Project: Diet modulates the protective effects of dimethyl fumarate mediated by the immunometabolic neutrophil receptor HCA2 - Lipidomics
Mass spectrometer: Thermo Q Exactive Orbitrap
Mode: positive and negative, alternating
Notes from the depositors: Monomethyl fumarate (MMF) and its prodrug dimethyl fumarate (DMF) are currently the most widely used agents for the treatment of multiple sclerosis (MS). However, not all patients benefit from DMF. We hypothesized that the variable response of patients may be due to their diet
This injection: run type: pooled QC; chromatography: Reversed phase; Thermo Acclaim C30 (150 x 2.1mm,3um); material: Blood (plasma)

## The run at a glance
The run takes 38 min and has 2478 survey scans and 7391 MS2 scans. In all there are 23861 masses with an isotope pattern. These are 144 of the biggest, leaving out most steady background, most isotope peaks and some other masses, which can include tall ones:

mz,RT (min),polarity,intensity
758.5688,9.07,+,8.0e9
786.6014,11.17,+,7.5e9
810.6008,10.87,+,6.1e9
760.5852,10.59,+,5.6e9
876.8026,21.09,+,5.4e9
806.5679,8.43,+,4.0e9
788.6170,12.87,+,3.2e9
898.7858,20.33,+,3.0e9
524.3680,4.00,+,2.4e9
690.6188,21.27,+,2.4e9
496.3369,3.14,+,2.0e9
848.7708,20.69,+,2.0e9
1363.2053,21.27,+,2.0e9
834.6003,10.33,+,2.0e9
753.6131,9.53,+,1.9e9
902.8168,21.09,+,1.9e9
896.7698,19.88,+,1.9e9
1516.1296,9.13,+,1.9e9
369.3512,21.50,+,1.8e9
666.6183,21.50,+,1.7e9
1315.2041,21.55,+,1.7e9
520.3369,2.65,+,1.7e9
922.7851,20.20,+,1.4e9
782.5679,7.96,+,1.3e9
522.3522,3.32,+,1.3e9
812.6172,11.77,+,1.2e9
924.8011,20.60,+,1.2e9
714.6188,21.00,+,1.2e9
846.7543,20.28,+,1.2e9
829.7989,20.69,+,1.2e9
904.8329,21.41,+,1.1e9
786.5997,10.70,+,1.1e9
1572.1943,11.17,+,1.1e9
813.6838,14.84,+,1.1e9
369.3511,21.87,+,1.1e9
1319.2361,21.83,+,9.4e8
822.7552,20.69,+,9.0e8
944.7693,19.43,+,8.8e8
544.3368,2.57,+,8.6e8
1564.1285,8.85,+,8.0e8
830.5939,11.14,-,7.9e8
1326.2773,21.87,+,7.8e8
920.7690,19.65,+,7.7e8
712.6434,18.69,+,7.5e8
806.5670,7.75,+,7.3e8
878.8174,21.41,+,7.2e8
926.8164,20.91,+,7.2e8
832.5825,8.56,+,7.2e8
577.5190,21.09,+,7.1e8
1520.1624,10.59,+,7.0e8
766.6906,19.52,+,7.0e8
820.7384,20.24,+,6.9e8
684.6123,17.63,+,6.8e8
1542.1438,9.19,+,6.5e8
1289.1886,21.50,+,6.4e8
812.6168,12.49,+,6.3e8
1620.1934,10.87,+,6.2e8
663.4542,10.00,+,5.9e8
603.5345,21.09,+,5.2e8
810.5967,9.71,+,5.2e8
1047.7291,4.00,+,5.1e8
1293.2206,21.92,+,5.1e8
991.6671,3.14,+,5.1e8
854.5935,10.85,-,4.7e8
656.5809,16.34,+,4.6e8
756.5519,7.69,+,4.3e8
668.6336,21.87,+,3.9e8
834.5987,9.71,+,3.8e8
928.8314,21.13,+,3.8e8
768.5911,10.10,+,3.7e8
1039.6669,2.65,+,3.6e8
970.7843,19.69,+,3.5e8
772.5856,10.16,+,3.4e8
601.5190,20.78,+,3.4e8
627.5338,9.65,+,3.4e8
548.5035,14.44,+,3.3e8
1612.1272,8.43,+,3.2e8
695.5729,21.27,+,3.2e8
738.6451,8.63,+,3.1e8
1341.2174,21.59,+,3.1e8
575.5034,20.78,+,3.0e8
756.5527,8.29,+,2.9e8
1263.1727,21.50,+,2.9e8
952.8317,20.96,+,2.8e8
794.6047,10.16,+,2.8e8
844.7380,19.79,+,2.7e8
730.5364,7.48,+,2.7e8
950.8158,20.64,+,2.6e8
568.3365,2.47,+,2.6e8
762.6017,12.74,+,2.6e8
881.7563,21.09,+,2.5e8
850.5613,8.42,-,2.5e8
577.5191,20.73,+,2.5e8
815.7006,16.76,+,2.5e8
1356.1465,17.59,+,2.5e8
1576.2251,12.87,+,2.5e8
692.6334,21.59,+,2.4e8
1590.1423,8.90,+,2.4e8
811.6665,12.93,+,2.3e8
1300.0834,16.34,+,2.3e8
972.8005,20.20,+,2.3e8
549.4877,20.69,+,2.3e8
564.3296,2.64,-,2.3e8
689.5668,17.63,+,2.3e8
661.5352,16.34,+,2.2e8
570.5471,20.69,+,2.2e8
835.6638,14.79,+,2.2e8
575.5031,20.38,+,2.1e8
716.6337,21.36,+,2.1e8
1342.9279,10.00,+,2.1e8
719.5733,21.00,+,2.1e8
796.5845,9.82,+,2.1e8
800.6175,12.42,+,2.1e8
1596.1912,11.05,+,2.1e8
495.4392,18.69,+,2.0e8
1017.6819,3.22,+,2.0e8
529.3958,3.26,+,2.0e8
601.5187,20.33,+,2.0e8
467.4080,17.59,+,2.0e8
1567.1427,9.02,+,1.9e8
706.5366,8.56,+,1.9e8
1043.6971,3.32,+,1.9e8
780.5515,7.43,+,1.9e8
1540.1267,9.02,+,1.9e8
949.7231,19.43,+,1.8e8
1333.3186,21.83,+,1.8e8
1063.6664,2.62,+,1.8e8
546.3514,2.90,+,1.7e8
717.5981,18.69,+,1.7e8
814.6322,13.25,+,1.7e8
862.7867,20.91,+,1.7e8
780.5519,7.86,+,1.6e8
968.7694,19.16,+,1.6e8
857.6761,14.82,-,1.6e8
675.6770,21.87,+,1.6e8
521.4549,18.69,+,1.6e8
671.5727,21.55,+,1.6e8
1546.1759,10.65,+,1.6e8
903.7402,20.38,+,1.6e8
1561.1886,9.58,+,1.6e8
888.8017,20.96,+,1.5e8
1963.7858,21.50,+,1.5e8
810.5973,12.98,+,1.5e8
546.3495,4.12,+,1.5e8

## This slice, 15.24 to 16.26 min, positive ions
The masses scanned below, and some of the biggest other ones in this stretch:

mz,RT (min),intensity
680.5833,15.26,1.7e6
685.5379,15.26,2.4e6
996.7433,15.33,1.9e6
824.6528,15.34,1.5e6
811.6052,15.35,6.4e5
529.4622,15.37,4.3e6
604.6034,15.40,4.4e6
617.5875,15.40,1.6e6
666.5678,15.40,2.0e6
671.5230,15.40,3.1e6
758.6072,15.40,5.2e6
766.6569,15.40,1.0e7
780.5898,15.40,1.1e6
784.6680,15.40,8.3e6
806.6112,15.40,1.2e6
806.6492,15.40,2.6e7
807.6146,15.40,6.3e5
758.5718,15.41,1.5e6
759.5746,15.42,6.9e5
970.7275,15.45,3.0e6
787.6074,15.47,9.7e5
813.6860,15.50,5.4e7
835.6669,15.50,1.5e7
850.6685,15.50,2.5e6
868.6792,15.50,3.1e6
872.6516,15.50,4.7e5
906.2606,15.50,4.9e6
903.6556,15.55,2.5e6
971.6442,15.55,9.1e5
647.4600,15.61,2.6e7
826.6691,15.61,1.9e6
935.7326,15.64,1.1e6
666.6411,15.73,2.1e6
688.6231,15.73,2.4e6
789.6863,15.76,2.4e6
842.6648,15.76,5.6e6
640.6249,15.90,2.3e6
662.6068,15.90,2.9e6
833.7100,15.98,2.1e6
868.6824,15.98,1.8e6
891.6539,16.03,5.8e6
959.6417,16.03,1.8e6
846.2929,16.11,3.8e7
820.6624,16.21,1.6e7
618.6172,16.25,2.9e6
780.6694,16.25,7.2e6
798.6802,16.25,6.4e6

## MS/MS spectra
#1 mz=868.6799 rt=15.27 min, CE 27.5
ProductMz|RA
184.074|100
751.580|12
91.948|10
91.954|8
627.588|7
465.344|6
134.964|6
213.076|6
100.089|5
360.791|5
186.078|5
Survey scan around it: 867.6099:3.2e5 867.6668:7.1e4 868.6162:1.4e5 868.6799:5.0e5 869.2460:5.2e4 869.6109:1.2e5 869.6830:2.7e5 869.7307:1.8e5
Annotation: Fragments: 751.580 C48H80O4P+, 184.074 C5H15NO4P+. [M+H]+ of PC 42:3, C50H94NO8P (rule-based lipid annotation).

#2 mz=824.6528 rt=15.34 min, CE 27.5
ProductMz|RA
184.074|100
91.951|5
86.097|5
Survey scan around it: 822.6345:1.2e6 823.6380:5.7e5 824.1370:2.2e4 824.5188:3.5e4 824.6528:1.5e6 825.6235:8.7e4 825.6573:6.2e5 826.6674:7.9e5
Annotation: Assigned ions: 184.074 C5H15NO4P+, 86.097 C5H12N+. Level 3: PC O-40:4 | C48H90NO7P | [M+H]+.

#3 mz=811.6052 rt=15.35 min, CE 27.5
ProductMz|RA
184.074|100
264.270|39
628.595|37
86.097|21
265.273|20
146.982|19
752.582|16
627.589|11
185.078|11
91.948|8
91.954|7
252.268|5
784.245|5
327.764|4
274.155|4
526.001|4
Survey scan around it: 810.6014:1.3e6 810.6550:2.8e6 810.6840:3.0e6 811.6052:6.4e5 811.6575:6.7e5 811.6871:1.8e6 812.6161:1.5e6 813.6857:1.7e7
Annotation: Likely the lipid PC 38:4 (C46H84NO8P, [M+H]+). The selected precursor is its M+1 isotope peak. The spectrum may be mixed.

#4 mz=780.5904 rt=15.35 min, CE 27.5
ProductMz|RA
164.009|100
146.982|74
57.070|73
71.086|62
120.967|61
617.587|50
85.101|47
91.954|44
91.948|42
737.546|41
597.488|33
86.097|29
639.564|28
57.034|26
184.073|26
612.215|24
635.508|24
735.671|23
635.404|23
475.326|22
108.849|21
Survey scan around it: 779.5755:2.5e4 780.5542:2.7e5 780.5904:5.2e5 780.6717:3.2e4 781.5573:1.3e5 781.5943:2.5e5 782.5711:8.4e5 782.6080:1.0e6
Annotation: Fragment formulas: 737.546 C41H79NaO7P+, 164.009 C2H8NNaO4P+, 146.982 C2H5NaO4P+, 85.101 C6H13+, 71.086 C5H11+, 57.070 C4H9+. Tentative composition C43H84NNaO7P+. Class: Glycerophospholipids.

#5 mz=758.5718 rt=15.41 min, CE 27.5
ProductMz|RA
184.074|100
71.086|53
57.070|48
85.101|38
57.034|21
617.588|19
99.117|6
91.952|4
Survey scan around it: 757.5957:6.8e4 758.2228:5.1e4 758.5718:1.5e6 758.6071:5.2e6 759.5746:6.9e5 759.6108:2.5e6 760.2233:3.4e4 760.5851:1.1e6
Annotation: Fragment formulas: 184.074 C5H15NO4P+, 85.101 C6H13+, 71.086 C5H11+, 57.070 C4H9+. Tentative composition C42H81NO8P+. Class: Glycerophospholipids. The spectrum may be mixed.

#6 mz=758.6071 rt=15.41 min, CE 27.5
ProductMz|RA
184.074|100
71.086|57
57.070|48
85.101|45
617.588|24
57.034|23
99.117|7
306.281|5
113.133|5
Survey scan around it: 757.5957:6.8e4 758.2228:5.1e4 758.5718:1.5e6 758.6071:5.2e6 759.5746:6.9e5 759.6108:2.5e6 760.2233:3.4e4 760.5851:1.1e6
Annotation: Losses from the precursor: C2H8NO4P to 617.588. Tentative composition C43H85NO7P+. Class: Glycerophospholipids. Another ion of the same compound would help confirm this.

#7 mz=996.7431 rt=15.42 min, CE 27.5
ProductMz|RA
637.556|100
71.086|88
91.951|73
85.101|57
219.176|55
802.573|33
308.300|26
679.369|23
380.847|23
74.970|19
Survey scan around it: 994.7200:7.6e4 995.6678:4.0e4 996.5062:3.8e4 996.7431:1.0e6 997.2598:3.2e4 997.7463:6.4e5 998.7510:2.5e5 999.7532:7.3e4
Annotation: Low-mass fragments fit 85.101 C6H13+, 71.086 C5H11+. Formula: undetermined. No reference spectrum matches.

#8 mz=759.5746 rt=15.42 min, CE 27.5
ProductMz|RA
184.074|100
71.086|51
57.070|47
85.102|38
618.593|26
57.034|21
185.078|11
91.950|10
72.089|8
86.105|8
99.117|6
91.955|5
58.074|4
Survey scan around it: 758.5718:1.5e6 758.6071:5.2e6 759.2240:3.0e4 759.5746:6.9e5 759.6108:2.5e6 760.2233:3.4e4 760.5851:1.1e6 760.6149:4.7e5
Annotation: Low-mass fragments fit 99.117 C7H15+, 85.102 C6H13+, 71.086 C5H11+, 57.070 C4H9+, 57.034 C3H5O+. Formula: undetermined. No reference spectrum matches. The spectrum may be mixed.

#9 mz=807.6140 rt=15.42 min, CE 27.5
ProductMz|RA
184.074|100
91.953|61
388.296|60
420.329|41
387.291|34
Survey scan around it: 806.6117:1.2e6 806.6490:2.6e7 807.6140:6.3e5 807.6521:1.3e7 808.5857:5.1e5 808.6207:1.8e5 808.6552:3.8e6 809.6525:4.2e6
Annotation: Tentative composition C47H85NO7P+. The selected precursor is its M+1 isotope peak. The spectrum may be mixed.

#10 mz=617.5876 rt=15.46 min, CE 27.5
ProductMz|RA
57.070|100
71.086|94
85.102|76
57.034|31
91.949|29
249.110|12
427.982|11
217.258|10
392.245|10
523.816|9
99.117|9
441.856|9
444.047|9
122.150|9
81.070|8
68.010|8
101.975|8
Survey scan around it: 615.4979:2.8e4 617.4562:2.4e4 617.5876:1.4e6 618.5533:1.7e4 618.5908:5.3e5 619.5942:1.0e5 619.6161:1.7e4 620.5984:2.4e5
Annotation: Appears at about the same time as scan 6, which has this ion among its fragments, so it may be a piece broken off in the ion source. From this scan alone: Tentative formulas, best first: C41H77O3+ 0.59. Top candidate: [M+H]+ of C41H76O3. Under C41H77O3+: assigned product ions: 85.102 C6H13+, 71.086 C5H11+, 57.070 C4H9+. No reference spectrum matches.

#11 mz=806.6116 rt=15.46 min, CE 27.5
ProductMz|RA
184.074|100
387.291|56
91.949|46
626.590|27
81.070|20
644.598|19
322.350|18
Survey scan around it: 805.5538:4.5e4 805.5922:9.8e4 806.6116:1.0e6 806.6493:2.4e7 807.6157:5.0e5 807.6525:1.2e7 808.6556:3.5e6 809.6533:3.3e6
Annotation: Tentative composition C47H85NO7P+. A better scan would help confirm this. The spectrum may be mixed.

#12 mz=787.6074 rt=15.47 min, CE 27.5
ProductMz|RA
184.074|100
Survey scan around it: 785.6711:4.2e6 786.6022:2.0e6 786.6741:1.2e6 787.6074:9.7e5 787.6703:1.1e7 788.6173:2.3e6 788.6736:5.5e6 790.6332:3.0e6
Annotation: The ion is C44H85NO8P+. Class: Glycerophospholipids. The selected precursor is its M+1 isotope peak. The spectrum may be mixed.

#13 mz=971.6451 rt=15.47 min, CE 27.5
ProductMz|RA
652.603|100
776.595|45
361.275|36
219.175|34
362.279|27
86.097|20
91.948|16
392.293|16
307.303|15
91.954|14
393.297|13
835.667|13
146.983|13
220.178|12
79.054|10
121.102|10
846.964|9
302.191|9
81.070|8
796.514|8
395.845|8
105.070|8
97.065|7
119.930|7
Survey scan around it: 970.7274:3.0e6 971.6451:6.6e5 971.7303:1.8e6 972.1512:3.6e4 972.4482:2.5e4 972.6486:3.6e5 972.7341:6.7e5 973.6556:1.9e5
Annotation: Low-mass fragments fit 121.102 C9H13+, 105.070 C8H9+, 86.097 C5H12N+, 81.070 C6H9+, 79.054 C6H7+. Possible markers: 86.097 (leucine or isoleucine immonium). Formula: undetermined. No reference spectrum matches. The spectrum may be mixed.

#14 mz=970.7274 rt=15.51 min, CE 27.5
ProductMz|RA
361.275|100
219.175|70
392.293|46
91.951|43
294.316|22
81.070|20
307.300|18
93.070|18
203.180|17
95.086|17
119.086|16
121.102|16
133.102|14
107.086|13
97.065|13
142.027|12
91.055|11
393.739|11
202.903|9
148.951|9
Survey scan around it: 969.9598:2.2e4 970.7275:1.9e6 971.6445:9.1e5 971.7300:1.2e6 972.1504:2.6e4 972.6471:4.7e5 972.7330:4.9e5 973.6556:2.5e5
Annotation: Low-mass fragments fit 121.102 C9H13+, 119.086 C9H11+, 95.086 C7H11+, 93.070 C7H9+, 81.070 C6H9+. Formula: undetermined. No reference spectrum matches.

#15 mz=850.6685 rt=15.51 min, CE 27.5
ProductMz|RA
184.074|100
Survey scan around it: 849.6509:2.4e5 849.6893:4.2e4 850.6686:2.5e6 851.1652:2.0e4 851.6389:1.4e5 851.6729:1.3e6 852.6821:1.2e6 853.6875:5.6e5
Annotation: C50H93NO7P+; most likely C50H92NO7P as [M+H]+. No structure assigned.

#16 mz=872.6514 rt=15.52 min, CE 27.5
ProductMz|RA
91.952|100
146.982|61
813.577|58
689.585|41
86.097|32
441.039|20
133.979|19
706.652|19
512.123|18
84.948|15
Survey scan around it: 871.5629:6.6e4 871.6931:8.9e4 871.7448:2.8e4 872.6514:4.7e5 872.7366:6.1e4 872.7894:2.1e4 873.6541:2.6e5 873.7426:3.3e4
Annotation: Elutes with scan 15, and together they fit one molecule, C50H92NO7P, as [M+H]+ there and [M+Na]+ here. So this ion is probably C50H92NNaO7P+.

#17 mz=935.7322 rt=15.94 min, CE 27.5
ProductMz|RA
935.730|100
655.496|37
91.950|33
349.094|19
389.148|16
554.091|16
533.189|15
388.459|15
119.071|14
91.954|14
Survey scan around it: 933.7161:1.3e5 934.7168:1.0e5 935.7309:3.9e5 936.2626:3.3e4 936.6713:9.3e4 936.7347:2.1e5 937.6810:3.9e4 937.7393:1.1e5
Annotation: Tentative composition C57H100NaO8+. A better scan would help confirm this.

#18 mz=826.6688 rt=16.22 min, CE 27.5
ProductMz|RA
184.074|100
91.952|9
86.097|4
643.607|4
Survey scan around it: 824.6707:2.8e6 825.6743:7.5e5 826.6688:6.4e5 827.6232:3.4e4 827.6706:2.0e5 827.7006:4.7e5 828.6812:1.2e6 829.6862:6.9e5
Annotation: Peaks explained: 643.607 C43H79O3+, 184.074 C5H15NO4P+, 86.097 C5H12N+. Lipid: PC O-40:3 (C48H92NO7P, [M+H]+).

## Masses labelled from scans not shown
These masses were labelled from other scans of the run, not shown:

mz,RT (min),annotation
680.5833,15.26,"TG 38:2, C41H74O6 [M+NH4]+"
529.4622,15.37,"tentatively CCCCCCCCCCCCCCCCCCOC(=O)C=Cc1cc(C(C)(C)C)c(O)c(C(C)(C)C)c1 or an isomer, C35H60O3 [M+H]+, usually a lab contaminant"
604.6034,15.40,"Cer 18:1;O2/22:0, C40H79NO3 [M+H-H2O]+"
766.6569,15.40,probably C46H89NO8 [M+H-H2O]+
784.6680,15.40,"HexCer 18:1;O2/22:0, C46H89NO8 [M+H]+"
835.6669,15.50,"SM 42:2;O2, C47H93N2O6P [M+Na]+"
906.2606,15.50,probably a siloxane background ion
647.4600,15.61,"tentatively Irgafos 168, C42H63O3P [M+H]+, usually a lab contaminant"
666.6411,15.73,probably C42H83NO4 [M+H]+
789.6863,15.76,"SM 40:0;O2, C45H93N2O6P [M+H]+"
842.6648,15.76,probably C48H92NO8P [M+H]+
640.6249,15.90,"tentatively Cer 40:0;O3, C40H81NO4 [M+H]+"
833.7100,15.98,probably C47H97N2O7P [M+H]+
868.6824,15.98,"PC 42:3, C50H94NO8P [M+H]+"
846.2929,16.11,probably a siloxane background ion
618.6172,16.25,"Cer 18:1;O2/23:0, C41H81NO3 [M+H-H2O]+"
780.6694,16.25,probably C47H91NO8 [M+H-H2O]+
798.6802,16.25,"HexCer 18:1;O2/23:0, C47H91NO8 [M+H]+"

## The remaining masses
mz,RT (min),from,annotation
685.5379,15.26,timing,probably [M+Na]+ of the molecule that gives 680.5833 (TG 38:2)
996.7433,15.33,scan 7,not assigned
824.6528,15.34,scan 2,"PC O-40:4, C48H90NO7P [M+H]+"
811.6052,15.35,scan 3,perhaps an isotope peak of C46H85NO8P+
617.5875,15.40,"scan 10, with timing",probably an in-source fragment of the molecule that gives 758.6072 (tentatively C43H85NO7P+)
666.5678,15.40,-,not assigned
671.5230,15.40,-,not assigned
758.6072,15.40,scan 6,tentatively C43H85NO7P+
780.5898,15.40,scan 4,tentatively C43H84NNaO7P+
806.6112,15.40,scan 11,tentatively C47H85NO7P+ (the spectrum may be mixed)
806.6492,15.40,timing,probably [M+Na]+ of the molecule that gives 784.6680 (HexCer 18:1;O2/22:0)
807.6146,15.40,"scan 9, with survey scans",probably an isotope peak of 806.6112
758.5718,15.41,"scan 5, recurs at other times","tentatively C42H81NO8P+ (the spectrum may be mixed) (perhaps background, or a peak's tail)"
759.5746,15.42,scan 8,not assigned
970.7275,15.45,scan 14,not assigned
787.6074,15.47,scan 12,perhaps an isotope peak of C44H85NO8P+
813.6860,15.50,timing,probably [M+H]+ of the molecule that gives 835.6669 (SM 42:2;O2)
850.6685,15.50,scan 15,probably C50H92NO7P [M+H]+
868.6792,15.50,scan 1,"PC 42:3, C50H94NO8P [M+H]+"
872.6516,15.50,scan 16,tentatively C50H92NNaO7P+
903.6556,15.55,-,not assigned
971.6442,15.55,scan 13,not assigned
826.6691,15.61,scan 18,"PC O-40:3, C48H92NO7P [M+H]+"
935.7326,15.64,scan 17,tentatively C57H100NaO8+
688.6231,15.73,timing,probably [M+Na]+ of the molecule that gives 666.6411 (C42H83NO4)
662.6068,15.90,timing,probably [M+Na]+ of the molecule that gives 640.6249 (tentatively Cer 40:0;O3)
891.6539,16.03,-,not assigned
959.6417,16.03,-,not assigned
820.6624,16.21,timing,probably [M+Na]+ of the molecule that gives 798.6802 (HexCer 18:1;O2/23:0)

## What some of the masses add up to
- At 15.26 min, 2 masses probably come from one molecule, TG 38:2 (C41H74O6): 680.5833 [M+NH4]+ and 685.5379 [M+Na]+.
- At 15.40 min, 2 masses probably come from one molecule, HexCer 18:1;O2/22:0 (C46H89NO8): 784.6680 [M+H]+ and 806.6492 [M+Na]+.
- At 15.50 min, 2 masses probably come from one molecule, SM 42:2;O2 (C47H93N2O6P): 835.6669 [M+Na]+ and 813.6860 [M+H]+.
- At 15.73 min, 2 masses probably come from one molecule, C42H83NO4: 666.6411 [M+H]+ and 688.6231 [M+Na]+.
- At 15.90 min, 2 masses probably come from one molecule, tentatively Cer 40:0;O3 (C40H81NO4): 640.6249 [M+H]+ and 662.6068 [M+Na]+.
- At 16.25 min, 2 masses probably come from one molecule, HexCer 18:1;O2/23:0 (C47H91NO8): 798.6802 [M+H]+ and 820.6624 [M+Na]+.